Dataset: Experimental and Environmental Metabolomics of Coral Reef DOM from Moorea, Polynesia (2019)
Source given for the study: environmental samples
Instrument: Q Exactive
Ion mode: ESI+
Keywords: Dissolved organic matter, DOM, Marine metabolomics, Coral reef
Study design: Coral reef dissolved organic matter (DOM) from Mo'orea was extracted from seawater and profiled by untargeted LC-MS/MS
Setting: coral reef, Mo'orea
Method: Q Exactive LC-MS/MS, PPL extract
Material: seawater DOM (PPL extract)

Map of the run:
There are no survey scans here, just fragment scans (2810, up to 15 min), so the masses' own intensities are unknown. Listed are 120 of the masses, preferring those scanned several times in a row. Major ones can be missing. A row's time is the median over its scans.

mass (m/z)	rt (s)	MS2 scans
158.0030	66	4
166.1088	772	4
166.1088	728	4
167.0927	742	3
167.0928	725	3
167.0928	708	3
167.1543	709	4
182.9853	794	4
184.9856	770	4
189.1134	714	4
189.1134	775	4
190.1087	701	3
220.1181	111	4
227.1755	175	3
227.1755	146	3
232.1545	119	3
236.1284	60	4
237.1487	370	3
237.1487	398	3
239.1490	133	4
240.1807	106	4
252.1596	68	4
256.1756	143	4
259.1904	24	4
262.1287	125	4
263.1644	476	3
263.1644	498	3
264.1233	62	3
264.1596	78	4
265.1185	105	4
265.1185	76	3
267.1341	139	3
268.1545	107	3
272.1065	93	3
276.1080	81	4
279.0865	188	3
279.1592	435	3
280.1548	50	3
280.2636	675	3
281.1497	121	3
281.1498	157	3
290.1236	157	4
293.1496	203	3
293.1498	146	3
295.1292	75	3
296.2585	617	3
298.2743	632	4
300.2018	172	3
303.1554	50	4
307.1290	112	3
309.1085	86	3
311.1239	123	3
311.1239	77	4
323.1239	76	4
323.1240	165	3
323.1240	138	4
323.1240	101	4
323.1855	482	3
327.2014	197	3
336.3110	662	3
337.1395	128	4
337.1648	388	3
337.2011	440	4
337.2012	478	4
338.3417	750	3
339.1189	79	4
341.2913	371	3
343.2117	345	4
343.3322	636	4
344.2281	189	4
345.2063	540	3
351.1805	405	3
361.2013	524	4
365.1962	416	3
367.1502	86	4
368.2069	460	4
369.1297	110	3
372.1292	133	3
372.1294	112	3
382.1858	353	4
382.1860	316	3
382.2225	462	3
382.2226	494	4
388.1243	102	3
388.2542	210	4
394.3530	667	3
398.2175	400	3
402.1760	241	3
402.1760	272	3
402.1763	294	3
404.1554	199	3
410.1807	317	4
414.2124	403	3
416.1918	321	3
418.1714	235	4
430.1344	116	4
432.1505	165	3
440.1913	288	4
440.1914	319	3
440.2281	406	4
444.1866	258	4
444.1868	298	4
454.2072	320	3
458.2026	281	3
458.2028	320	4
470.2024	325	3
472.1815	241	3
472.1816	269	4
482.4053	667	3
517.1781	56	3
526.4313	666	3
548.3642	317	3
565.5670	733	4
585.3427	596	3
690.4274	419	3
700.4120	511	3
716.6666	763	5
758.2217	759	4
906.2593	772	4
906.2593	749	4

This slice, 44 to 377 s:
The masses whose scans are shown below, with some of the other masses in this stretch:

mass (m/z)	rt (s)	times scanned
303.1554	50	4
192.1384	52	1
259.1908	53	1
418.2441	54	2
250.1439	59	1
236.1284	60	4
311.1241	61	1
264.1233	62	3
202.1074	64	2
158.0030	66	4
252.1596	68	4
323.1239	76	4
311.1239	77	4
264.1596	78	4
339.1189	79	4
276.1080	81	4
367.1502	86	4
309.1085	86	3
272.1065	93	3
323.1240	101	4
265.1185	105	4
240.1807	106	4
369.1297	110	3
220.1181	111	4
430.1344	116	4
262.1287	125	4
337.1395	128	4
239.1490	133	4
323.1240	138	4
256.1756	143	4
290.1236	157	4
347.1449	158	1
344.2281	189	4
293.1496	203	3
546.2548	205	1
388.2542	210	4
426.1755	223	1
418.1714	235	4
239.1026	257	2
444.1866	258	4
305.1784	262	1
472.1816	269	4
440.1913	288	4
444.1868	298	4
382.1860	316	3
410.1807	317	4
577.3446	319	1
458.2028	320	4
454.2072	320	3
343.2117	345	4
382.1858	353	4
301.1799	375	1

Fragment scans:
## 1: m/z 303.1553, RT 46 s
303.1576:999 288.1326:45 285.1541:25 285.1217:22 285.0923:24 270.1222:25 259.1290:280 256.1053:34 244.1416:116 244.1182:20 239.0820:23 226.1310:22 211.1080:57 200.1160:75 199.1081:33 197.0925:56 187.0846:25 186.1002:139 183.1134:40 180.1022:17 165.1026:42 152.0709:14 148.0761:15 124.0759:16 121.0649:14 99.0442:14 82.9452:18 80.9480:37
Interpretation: C13H22N2O6, [M+H]+: CN=C1CC(O)(CO)CC(NC(C(=O)O)C(C)O)=C1OC or an isomer (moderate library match).
Peak assignments:
m/z 303.1576 precursor
m/z 288.1326 C12H20N2O6+•
m/z 259.1290 C11H19N2O5+ (loss of C2H4O)
m/z 199.1081 C9H15N2O3+
m/z 197.0925 C9H13N2O3+
m/z 183.1134 C9H15N2O2+
m/z 165.1026 C9H13N2O+
m/z 148.0761 C9H10NO+
m/z 124.0759 C7H10NO+

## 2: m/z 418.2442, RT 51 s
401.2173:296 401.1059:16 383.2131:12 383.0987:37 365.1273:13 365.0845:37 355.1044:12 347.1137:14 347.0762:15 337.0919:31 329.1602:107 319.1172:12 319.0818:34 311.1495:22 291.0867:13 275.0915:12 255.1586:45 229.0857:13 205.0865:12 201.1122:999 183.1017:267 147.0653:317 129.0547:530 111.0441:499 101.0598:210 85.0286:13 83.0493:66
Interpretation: Level 3: C20H32O8 | [M+NH4]+ | (AA-BD)2 cylic or isomer | O=C1CCCCC(=O)OCCCCOC(=O)CCCCC(=O)OCCCCO1.
Peak assignments:
m/z 401.2173 C20H33O8+ (loss of NH3)
m/z 255.1586 C14H23O4+
m/z 201.1122 C10H17O4+
m/z 183.1017 C10H15O3+
m/z 147.0653 C6H11O4+
m/z 129.0547 C6H9O3+
m/z 111.0441 C6H7O2+
m/z 101.0598 C5H9O2+
m/z 83.0493 C5H7O+

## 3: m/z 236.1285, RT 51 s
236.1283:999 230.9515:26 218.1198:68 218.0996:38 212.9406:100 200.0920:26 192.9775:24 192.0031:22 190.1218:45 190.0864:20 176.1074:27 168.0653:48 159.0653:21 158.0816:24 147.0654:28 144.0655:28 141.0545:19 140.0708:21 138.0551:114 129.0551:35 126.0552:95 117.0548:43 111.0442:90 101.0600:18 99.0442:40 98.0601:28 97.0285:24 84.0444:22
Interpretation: Ion formula C13H18NO3+; adduct and structure open. (p = 0.99).
Peak assignments:
m/z 236.1283 precursor
m/z 190.0864 C11H12NO2+ (loss of C2H6O)
m/z 176.1074 C11H14NO+ (loss of C2H4O2)
m/z 168.0653 C8H10NO3+ (loss of C5H8)
m/z 158.0816 C7H12NO3+ (loss of C6H6)
m/z 144.0655 C6H10NO3+ (loss of C7H8)
m/z 141.0545 C7H9O3+ (loss of C6H9N)
m/z 140.0708 C7H10NO2+ (loss of C6H8O)
m/z 138.0551 C7H8NO2+ (loss of C6H10O)
m/z 129.0551 C6H9O3+
m/z 126.0552 C6H8NO2+
m/z 117.0548 C5H9O3+
m/z 111.0442 C6H7O2+
m/z 101.0600 C5H9O2+
m/z 99.0442 C5H7O2+
m/z 98.0601 C5H8NO+
m/z 97.0285 C5H5O2+
m/z 84.0444 C4H6NO+

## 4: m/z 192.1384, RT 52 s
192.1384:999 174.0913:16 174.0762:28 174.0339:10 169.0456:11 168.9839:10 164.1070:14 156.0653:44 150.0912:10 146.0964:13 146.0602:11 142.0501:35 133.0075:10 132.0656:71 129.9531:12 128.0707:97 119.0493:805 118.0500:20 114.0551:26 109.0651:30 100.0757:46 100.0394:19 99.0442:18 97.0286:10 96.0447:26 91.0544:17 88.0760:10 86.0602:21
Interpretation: Ion formula C12H18NO+; adduct and structure open. (p = 1.00). Class: Benzene and substituted derivatives.
Peak assignments:
m/z 192.1384 precursor
m/z 119.0493 C8H7O+ (loss of C4H11N)
m/z 100.0757 C5H10NO+ (loss of C7H8)

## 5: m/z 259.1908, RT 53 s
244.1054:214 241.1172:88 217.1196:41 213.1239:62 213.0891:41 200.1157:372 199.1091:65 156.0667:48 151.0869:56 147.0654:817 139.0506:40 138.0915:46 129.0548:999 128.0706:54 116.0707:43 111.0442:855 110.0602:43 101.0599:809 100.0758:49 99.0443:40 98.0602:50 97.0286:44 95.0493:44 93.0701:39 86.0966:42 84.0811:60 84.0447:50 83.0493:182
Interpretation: Likely Mono(2-ethylhexyl) adipate, CCCCC(CC)COC(=O)CCCCC(=O)O or a close isomer (C14H26O4, [M+H]+). (p = 0.76). Class: Fatty Acyls.
Chance of each structure for C14H26O4 [M+H]+:
Mono(2-ethylhexyl) adipate, CCCCC(CC)COC(=O)CCCCC(=O)O 0.19
Diisobutyl adipate, CC(C)COC(=O)CCCCC(=O)OCC(C)C 0.04
none of these 0.77
Peak assignments:
m/z 147.0654 C6H11O4+
m/z 129.0548 C6H9O3+
m/z 111.0442 C6H7O2+
m/z 101.0599 C5H9O2+
m/z 99.0443 C5H7O2+
m/z 97.0286 C5H5O2+
m/z 95.0493 C6H7O+
m/z 83.0493 C5H7O+

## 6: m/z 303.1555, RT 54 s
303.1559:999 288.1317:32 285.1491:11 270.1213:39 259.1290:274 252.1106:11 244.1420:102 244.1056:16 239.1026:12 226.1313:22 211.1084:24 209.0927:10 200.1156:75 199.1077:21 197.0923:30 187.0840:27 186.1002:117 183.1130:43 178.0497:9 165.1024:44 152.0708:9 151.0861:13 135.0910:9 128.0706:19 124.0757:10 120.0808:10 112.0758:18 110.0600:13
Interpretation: Appears at about the same time as scan 5, and together they fit one molecule, C14H26O4, as [M+H]+ there and [M+2Na-H]+ here. Without that clue: Ion formula C13H23N2O6+; adduct and structure open. (p = 1.00).
Peak assignments:
m/z 303.1559 precursor
m/z 288.1317 C12H20N2O6+•
m/z 270.1213 C12H18N2O5+•
m/z 259.1290 C11H19N2O5+ (loss of C2H4O)
m/z 239.1026 C11H15N2O4+
m/z 211.1084 C10H15N2O3+ (loss of C3H8O3)
m/z 199.1077 C9H15N2O3+
m/z 197.0923 C9H13N2O3+
m/z 183.1130 C9H15N2O2+
m/z 165.1024 C9H13N2O+
m/z 151.0861 C8H11N2O+
m/z 128.0706 C6H10NO2+
m/z 112.0758 C6H10NO+
m/z 110.0600 C6H8NO+

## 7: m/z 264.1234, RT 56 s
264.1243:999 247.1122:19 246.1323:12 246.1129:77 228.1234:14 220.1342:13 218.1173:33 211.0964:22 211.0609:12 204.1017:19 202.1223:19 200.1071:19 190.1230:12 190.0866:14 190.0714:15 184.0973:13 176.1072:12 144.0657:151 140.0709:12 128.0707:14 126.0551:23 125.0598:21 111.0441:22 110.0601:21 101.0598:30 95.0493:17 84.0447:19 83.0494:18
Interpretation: Ion formula C14H18NO4+; adduct and structure open. (p = 1.00).
Peak assignments:
m/z 264.1243 precursor
m/z 246.1129 C14H16NO3+ (loss of H2O)
m/z 220.1342 C13H18NO2+ (loss of CO2)
m/z 218.1173 C13H16NO2+ (loss of CH2O2)
m/z 211.0964 C11H15O4+ (loss of C3H3N)
m/z 204.1017 C12H14NO2+ (loss of C2H4O2)
m/z 202.1223 C13H16NO+ (loss of CH2O3)
m/z 200.1071 C13H14NO+ (loss of CH2O2 + H2O)
m/z 190.1230 C12H16NO+ (loss of C2H2O3)
m/z 190.0866 C11H12NO2+ (loss of C3H6O2)
m/z 184.0973 C9H14NO3+ (loss of C5H4O)
m/z 176.1072 C11H14NO+ (loss of C3H4O3)
m/z 144.0657 C6H10NO3+
m/z 140.0709 C7H10NO2+
m/z 128.0707 C6H10NO2+
m/z 126.0551 C6H8NO2+
m/z 125.0598 C7H9O2+
m/z 111.0441 C6H7O2+
m/z 110.0601 C6H8NO+
m/z 101.0598 C5H9O2+
m/z 95.0493 C6H7O+
m/z 84.0447 C4H6NO+
m/z 83.0494 C5H7O+

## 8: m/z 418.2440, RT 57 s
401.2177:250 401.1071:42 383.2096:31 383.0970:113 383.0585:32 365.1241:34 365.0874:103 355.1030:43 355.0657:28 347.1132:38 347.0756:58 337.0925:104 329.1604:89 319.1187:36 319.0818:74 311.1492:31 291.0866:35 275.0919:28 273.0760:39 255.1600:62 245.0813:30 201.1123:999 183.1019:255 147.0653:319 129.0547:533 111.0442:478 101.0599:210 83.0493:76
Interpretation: Ion formula C20H36NO8+; adduct and structure open. (p = 1.00).
Peak assignments:
m/z 401.2177 C20H33O8+ (loss of NH3)
m/z 329.1604 C16H25O7+ (loss of C4H11NO)
m/z 255.1600 C14H23O4+
m/z 201.1123 C10H17O4+
m/z 183.1019 C10H15O3+
m/z 147.0653 C6H11O4+
m/z 129.0547 C6H9O3+
m/z 111.0442 C6H7O2+
m/z 101.0599 C5H9O2+
m/z 83.0493 C5H7O+

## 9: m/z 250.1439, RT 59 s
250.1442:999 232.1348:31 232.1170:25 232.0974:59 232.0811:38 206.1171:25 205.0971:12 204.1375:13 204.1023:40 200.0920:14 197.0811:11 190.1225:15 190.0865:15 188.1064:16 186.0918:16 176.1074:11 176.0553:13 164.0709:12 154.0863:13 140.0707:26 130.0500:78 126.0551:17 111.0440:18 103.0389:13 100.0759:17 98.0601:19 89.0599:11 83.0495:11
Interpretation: Ion formula C14H20NO3+; adduct and structure open. (p = 0.99).
Peak assignments:
m/z 250.1442 precursor
m/z 206.1171 C12H16NO2+ (loss of C2H4O)
m/z 204.1375 C13H18NO+ (loss of CH2O2)
m/z 204.1023 C12H14NO2+ (loss of C2H6O)
m/z 190.1225 C12H16NO+ (loss of C2H4O2)
m/z 190.0865 C11H12NO2+ (loss of C3H8O)
m/z 188.1064 C12H14NO+ (loss of C2H6O2)
m/z 186.0918 C12H12NO+
m/z 176.1074 C11H14NO+ (loss of C3H6O2)
m/z 164.0709 C9H10NO2+ (loss of C5H10O)
m/z 154.0863 C8H12NO2+ (loss of C6H8O)
m/z 140.0707 C7H10NO2+
m/z 130.0500 C5H8NO3+
m/z 126.0551 C6H8NO2+
m/z 111.0440 C6H7O2+
m/z 103.0389 C4H7O3+
m/z 100.0759 C5H10NO+
m/z 98.0601 C5H8NO+
m/z 83.0495 C5H7O+

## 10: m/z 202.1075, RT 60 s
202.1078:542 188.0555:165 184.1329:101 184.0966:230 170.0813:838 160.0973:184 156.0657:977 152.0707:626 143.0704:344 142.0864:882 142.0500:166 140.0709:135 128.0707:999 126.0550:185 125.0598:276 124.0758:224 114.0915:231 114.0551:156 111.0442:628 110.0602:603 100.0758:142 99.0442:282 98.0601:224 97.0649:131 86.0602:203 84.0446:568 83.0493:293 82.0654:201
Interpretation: Ion formula C9H16NO4+; adduct and structure open. (p = 1.00).
Peak assignments:
m/z 202.1078 precursor
m/z 184.0966 C9H14NO3+ (loss of H2O)
m/z 170.0813 C8H12NO3+ (loss of CH4O)
m/z 160.0973 C7H14NO3+ (loss of C2H2O)
m/z 156.0657 C7H10NO3+ (loss of C2H6O)
m/z 152.0707 C8H10NO2+
m/z 143.0704 C7H11O3+ (loss of C2H5NO)
m/z 142.0864 C7H12NO2+ (loss of C2H4O2)
m/z 142.0500 C6H8NO3+ (loss of C3H8O)
m/z 140.0709 C7H10NO2+ (loss of C2H6O2)
m/z 128.0707 C6H10NO2+ (loss of C3H6O2)
m/z 126.0550 C6H8NO2+ (loss of C3H8O2)
m/z 125.0598 C7H9O2+ (loss of C2H7NO2)
m/z 124.0758 C7H10NO+ (loss of C2H6O3)
m/z 114.0915 C6H12NO+ (loss of C3H4O3)
m/z 114.0551 C5H8NO2+ (loss of C4H8O2)
m/z 111.0442 C6H7O2+ (loss of C3H9NO2)
m/z 110.0602 C6H8NO+ (loss of C3H8O3)
m/z 100.0758 C5H10NO+
m/z 99.0442 C5H7O2+
m/z 98.0601 C5H8NO+
m/z 97.0649 C6H9O+
m/z 86.0602 C4H8NO+
m/z 84.0446 C4H6NO+
m/z 83.0493 C5H7O+
m/z 82.0654 C5H8N+

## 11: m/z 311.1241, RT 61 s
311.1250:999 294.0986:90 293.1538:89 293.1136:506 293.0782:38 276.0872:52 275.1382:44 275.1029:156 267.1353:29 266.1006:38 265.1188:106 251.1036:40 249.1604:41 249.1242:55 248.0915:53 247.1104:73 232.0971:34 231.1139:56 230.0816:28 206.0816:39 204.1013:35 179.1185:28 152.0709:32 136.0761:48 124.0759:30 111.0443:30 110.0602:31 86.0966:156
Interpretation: Likely formula C14H18N2O6 ([M+H]+, ion C14H19N2O6+). (p = 0.87).
Peak assignments:
m/z 311.1250 precursor
m/z 293.1136 C14H17N2O5+ (loss of H2O)
m/z 276.0872 C14H14NO5+ (loss of H2O + NH3)
m/z 275.1029 C14H15N2O4+ (loss of 2 H2O)
m/z 265.1188 C13H17N2O4+ (loss of CH2O2)
m/z 251.1036 C12H15N2O4+ (loss of C2H4O2)
m/z 249.1242 C13H17N2O3+ (loss of CH2O3)
m/z 248.0915 C13H14NO4+ (loss of CH5NO2)
m/z 232.0971 C13H14NO3+ (loss of CH5NO3)
m/z 231.1139 C13H15N2O2+ (loss of CH4O4)
m/z 230.0816 C13H12NO3+
m/z 206.0816 C11H12NO3+
m/z 204.1013 C12H14NO2+
m/z 179.1185 C10H15N2O+
m/z 152.0709 C8H10NO2+
m/z 136.0761 C8H10NO+
m/z 124.0759 C7H10NO+
m/z 111.0443 C6H7O2+
m/z 110.0602 C6H8NO+
m/z 86.0966 C5H12N+

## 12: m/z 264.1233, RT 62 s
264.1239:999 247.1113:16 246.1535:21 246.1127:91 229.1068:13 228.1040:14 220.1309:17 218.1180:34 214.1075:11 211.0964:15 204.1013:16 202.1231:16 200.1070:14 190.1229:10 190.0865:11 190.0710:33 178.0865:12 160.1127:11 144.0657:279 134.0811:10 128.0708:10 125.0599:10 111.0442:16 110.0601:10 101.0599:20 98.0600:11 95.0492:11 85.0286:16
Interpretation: Ion formula C14H18NO4+; adduct and structure open. (p = 1.00).
Peak assignments:
m/z 264.1239 precursor
m/z 246.1127 C14H16NO3+ (loss of H2O)
m/z 218.1180 C13H16NO2+ (loss of CH2O2)
m/z 211.0964 C11H15O4+ (loss of C3H3N)
m/z 204.1013 C12H14NO2+ (loss of C2H4O2)
m/z 202.1231 C13H16NO+ (loss of CH2O3)
m/z 200.1070 C13H14NO+ (loss of CH2O2 + H2O)
m/z 178.0865 C10H12NO2+ (loss of C4H6O2)
m/z 144.0657 C6H10NO3+
m/z 111.0442 C6H7O2+
m/z 101.0599 C5H9O2+
m/z 98.0600 C5H8NO+
m/z 85.0286 C4H5O2+

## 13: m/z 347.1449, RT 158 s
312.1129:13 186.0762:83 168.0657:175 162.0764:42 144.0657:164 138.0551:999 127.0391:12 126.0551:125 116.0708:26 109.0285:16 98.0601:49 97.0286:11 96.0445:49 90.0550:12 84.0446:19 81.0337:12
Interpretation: Ion formula C14H23N2O8+; adduct and structure open. (p = 0.99).
Peak assignments:
m/z 186.0762 C8H12NO4+
m/z 168.0657 C8H10NO3+
m/z 162.0764 C6H12NO4+
m/z 144.0657 C6H10NO3+
m/z 138.0551 C7H8NO2+
m/z 126.0551 C6H8NO2+
m/z 98.0601 C5H8NO+
m/z 96.0445 C5H6NO+

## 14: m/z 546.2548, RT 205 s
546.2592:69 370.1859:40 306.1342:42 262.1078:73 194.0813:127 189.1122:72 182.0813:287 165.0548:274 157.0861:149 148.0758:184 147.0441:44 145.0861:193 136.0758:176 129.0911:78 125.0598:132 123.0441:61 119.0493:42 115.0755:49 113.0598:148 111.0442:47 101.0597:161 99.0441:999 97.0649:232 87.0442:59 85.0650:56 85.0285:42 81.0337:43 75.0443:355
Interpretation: Ion formula C25H40NO12+; adduct and structure open. (p = 0.99). Class: Carboxylic acids and derivatives.
Peak assignments:
m/z 546.2592 precursor
m/z 370.1859 C18H28NO7+
m/z 306.1342 C16H20NO5+
m/z 262.1078 C14H16NO4+
m/z 194.0813 C10H12NO3+
m/z 189.1122 C9H17O4+
m/z 182.0813 C9H12NO3+
m/z 165.0548 C9H9O3+
m/z 157.0861 C8H13O3+
m/z 148.0758 C9H10NO+
m/z 147.0441 C9H7O2+
m/z 145.0861 C7H13O3+
m/z 136.0758 C8H10NO+
m/z 129.0911 C7H13O2+
m/z 125.0598 C7H9O2+
m/z 123.0441 C7H7O2+
m/z 119.0493 C8H7O+
m/z 115.0755 C6H11O2+
m/z 113.0598 C6H9O2+
m/z 111.0442 C6H7O2+
m/z 101.0597 C5H9O2+
m/z 99.0441 C5H7O2+
m/z 97.0649 C6H9O+
m/z 87.0442 C4H7O2+
m/z 85.0650 C5H9O+
m/z 85.0285 C4H5O2+
m/z 81.0337 C5H5O+
m/z 75.0443 C3H7O2+

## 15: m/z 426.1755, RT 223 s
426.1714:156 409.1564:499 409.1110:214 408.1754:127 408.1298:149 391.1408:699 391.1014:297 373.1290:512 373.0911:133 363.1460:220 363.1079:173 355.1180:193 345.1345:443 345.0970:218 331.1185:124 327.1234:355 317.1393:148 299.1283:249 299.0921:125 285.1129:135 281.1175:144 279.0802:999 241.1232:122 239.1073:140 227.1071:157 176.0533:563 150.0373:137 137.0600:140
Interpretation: Tentative composition C20H28NO9+.

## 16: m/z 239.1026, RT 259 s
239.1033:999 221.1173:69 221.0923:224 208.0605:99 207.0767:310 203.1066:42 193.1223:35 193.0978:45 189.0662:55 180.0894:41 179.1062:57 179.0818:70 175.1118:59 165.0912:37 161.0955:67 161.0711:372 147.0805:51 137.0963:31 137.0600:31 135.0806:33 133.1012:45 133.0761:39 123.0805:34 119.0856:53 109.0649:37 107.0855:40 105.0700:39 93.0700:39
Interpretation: Likely formula C11H14N2O4 ([M+H]+, ion C11H15N2O4+). (p = 0.95).
Chance of each structure for C11H14N2O4 [M+H]+:
3-[5-(3-methoxy-3-oxopropyl)pyrazin-2-yl]propanoic acid, COC(=O)CCc1cnc(CCC(=O)O)cn1 0.17
none of these 0.83
Peak assignments:
m/z 239.1033 precursor
m/z 221.0923 C11H13N2O3+ (loss of H2O)
m/z 208.0605 C10H10NO4+ (loss of CH5N)
m/z 207.0767 C10H11N2O3+ (loss of CH4O)
m/z 193.0978 C10H13N2O2+ (loss of CH2O2)
m/z 189.0662 C10H9N2O2+
m/z 180.0894 C9H12N2O2+•
m/z 179.0818 C9H11N2O2+ (loss of C2H4O2)
m/z 165.0912 C10H13O2+ (loss of CH2N2O2)
m/z 161.0711 C9H9N2O+ (loss of C2H6O3)
m/z 147.0805 C10H11O+ (loss of CH4N2O3)
m/z 137.0963 C9H13O+
m/z 137.0600 C8H9O2+
m/z 135.0806 C9H11O+
m/z 133.1012 C10H13+
m/z 133.0761 C8H9N2+
m/z 123.0805 C8H11O+
m/z 119.0856 C9H11+
m/z 109.0649 C7H9O+
m/z 107.0855 C8H11+
m/z 105.0700 C8H9+
m/z 93.0700 C7H9+

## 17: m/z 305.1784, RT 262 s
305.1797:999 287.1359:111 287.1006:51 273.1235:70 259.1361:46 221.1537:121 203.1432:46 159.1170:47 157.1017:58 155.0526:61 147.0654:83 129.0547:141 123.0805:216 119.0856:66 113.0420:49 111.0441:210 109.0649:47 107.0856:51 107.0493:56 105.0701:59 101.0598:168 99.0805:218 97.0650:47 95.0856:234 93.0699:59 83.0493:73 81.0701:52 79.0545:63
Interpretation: Level 4: C15H28O4S | [M+H]+.
Peak assignments:
m/z 305.1797 precursor
m/z 259.1361 C13H23O3S+ (loss of C2H6O)
m/z 221.1537 C14H21O2+
m/z 203.1432 C14H19O+
m/z 159.1170 C12H15+
m/z 157.1017 C12H13+
m/z 155.0526 C8H11OS+
m/z 147.0654 C6H11O4+
m/z 129.0547 C6H9O3+
m/z 123.0805 C8H11O+
m/z 119.0856 C9H11+
m/z 113.0420 C6H9S+
m/z 111.0441 C6H7O2+
m/z 109.0649 C7H9O+
m/z 107.0856 C8H11+
m/z 107.0493 C7H7O+
m/z 105.0701 C8H9+
m/z 101.0598 C5H9O2+
m/z 99.0805 C6H11O+
m/z 97.0650 C6H9O+
m/z 95.0856 C7H11+
m/z 93.0699 C7H9+
m/z 83.0493 C5H7O+
m/z 81.0701 C6H9+
m/z 79.0545 C6H7+

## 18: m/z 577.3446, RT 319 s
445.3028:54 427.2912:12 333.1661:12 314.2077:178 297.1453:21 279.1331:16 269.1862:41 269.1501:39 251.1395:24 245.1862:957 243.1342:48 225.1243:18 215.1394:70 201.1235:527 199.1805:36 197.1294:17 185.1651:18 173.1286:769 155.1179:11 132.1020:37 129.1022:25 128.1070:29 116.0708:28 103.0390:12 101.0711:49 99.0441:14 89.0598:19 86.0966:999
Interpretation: Likely formula C26H48N4O10 ([M+H]+, ion C26H49N4O10+). (p = 0.94).
Peak assignments:
m/z 445.3028 C21H41N4O6+
m/z 314.2077 C15H28N3O4+
m/z 269.1862 C14H25N2O3+
m/z 245.1862 C12H25N2O3+
m/z 243.1342 C11H19N2O4+
m/z 215.1394 C10H19N2O3+
m/z 201.1235 C9H17N2O3+
m/z 173.1286 C8H17N2O2+
m/z 101.0711 C4H9N2O+
m/z 86.0966 C5H12N+

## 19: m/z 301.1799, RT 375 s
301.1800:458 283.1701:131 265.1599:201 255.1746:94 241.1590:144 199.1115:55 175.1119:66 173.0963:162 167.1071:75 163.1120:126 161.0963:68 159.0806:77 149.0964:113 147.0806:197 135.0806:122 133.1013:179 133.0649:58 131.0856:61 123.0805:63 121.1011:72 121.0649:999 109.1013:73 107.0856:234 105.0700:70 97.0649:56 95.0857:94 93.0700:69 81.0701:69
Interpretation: Ion formula C19H25O3+; adduct and structure open. (p = 1.00).
Peak assignments:
m/z 301.1800 precursor
m/z 283.1701 C19H23O2+ (loss of H2O)
m/z 265.1599 C19H21O+ (loss of 2 H2O)
m/z 255.1746 C18H23O+ (loss of CH2O2)
m/z 241.1590 C17H21O+ (loss of C2H4O2)
m/z 199.1115 C14H15O+
m/z 175.1119 C12H15O+
m/z 173.0963 C12H13O+
m/z 167.1071 C10H15O2+
m/z 163.1120 C11H15O+
m/z 161.0963 C11H13O+
m/z 159.0806 C11H11O+
m/z 149.0964 C10H13O+
m/z 147.0806 C10H11O+
m/z 135.0806 C9H11O+
m/z 133.1013 C10H13+
m/z 133.0649 C9H9O+
m/z 131.0856 C10H11+
m/z 123.0805 C8H11O+
m/z 121.1011 C9H13+
m/z 121.0649 C8H9O+
m/z 109.1013 C8H13+
m/z 107.0856 C8H11+
m/z 105.0700 C8H9+
m/z 97.0649 C6H9O+
m/z 95.0857 C7H11+
m/z 93.0700 C7H9+
m/z 81.0701 C6H9+

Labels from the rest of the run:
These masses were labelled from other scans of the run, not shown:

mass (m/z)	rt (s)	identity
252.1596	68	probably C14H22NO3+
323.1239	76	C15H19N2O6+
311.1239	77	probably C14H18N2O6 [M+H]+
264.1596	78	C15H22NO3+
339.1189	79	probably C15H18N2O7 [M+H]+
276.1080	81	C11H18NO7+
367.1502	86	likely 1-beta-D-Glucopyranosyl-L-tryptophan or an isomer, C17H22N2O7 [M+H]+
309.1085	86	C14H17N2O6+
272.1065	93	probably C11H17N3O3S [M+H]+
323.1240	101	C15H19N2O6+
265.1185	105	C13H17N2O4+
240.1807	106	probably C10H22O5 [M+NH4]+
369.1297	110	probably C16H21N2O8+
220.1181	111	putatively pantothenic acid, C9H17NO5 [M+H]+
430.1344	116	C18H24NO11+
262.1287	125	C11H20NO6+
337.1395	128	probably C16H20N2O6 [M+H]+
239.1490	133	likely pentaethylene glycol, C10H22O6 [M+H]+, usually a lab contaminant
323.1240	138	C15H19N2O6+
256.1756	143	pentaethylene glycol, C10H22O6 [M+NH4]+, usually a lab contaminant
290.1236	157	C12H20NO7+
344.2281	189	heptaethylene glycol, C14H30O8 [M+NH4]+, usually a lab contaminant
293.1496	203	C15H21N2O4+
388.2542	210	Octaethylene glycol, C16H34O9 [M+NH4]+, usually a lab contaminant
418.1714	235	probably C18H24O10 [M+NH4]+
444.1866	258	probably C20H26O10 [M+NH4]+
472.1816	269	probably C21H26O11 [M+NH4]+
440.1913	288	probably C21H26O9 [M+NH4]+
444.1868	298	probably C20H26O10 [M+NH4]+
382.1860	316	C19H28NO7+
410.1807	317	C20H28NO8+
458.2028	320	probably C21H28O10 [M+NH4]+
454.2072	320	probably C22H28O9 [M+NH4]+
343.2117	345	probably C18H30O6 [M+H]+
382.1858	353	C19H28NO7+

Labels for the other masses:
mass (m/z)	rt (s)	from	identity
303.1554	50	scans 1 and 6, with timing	tentatively CN=C1CC(O)(CO)CC(NC(C(=O)O)C(C)O)=C1OC or an isomer, C13H22N2O6 [M+H]+, though it may just be [M+2Na-H]+ of the molecule that gives 259.1908 (likely Mono(2-ethylhexyl) adipate or an isomer), usually a lab contaminant
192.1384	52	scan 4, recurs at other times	C12H18NO+ (perhaps background, or a peak's tail)
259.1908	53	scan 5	likely Mono(2-ethylhexyl) adipate or an isomer, C14H26O4 [M+H]+, usually a lab contaminant
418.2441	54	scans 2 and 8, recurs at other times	tentatively (AA-BD)2 cylic or an isomer, C20H32O8 [M+NH4]+, usually a lab contaminant (perhaps background, or a peak's tail)
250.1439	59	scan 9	C14H20NO3+
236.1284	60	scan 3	C13H18NO3+
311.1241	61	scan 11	probably C14H18N2O6 [M+H]+
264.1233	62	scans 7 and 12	C14H18NO4+
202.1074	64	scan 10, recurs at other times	C9H16NO4+ (perhaps background, or a peak's tail)
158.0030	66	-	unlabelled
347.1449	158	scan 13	C14H23N2O8+
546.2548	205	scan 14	C25H40NO12+
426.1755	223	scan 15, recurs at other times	tentatively C20H28NO9+ (perhaps background, or a peak's tail)
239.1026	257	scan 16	probably C11H14N2O4 [M+H]+
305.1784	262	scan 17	probably C15H28O4S [M+H]+
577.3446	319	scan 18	probably C26H48N4O10 [M+H]+
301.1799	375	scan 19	C19H25O3+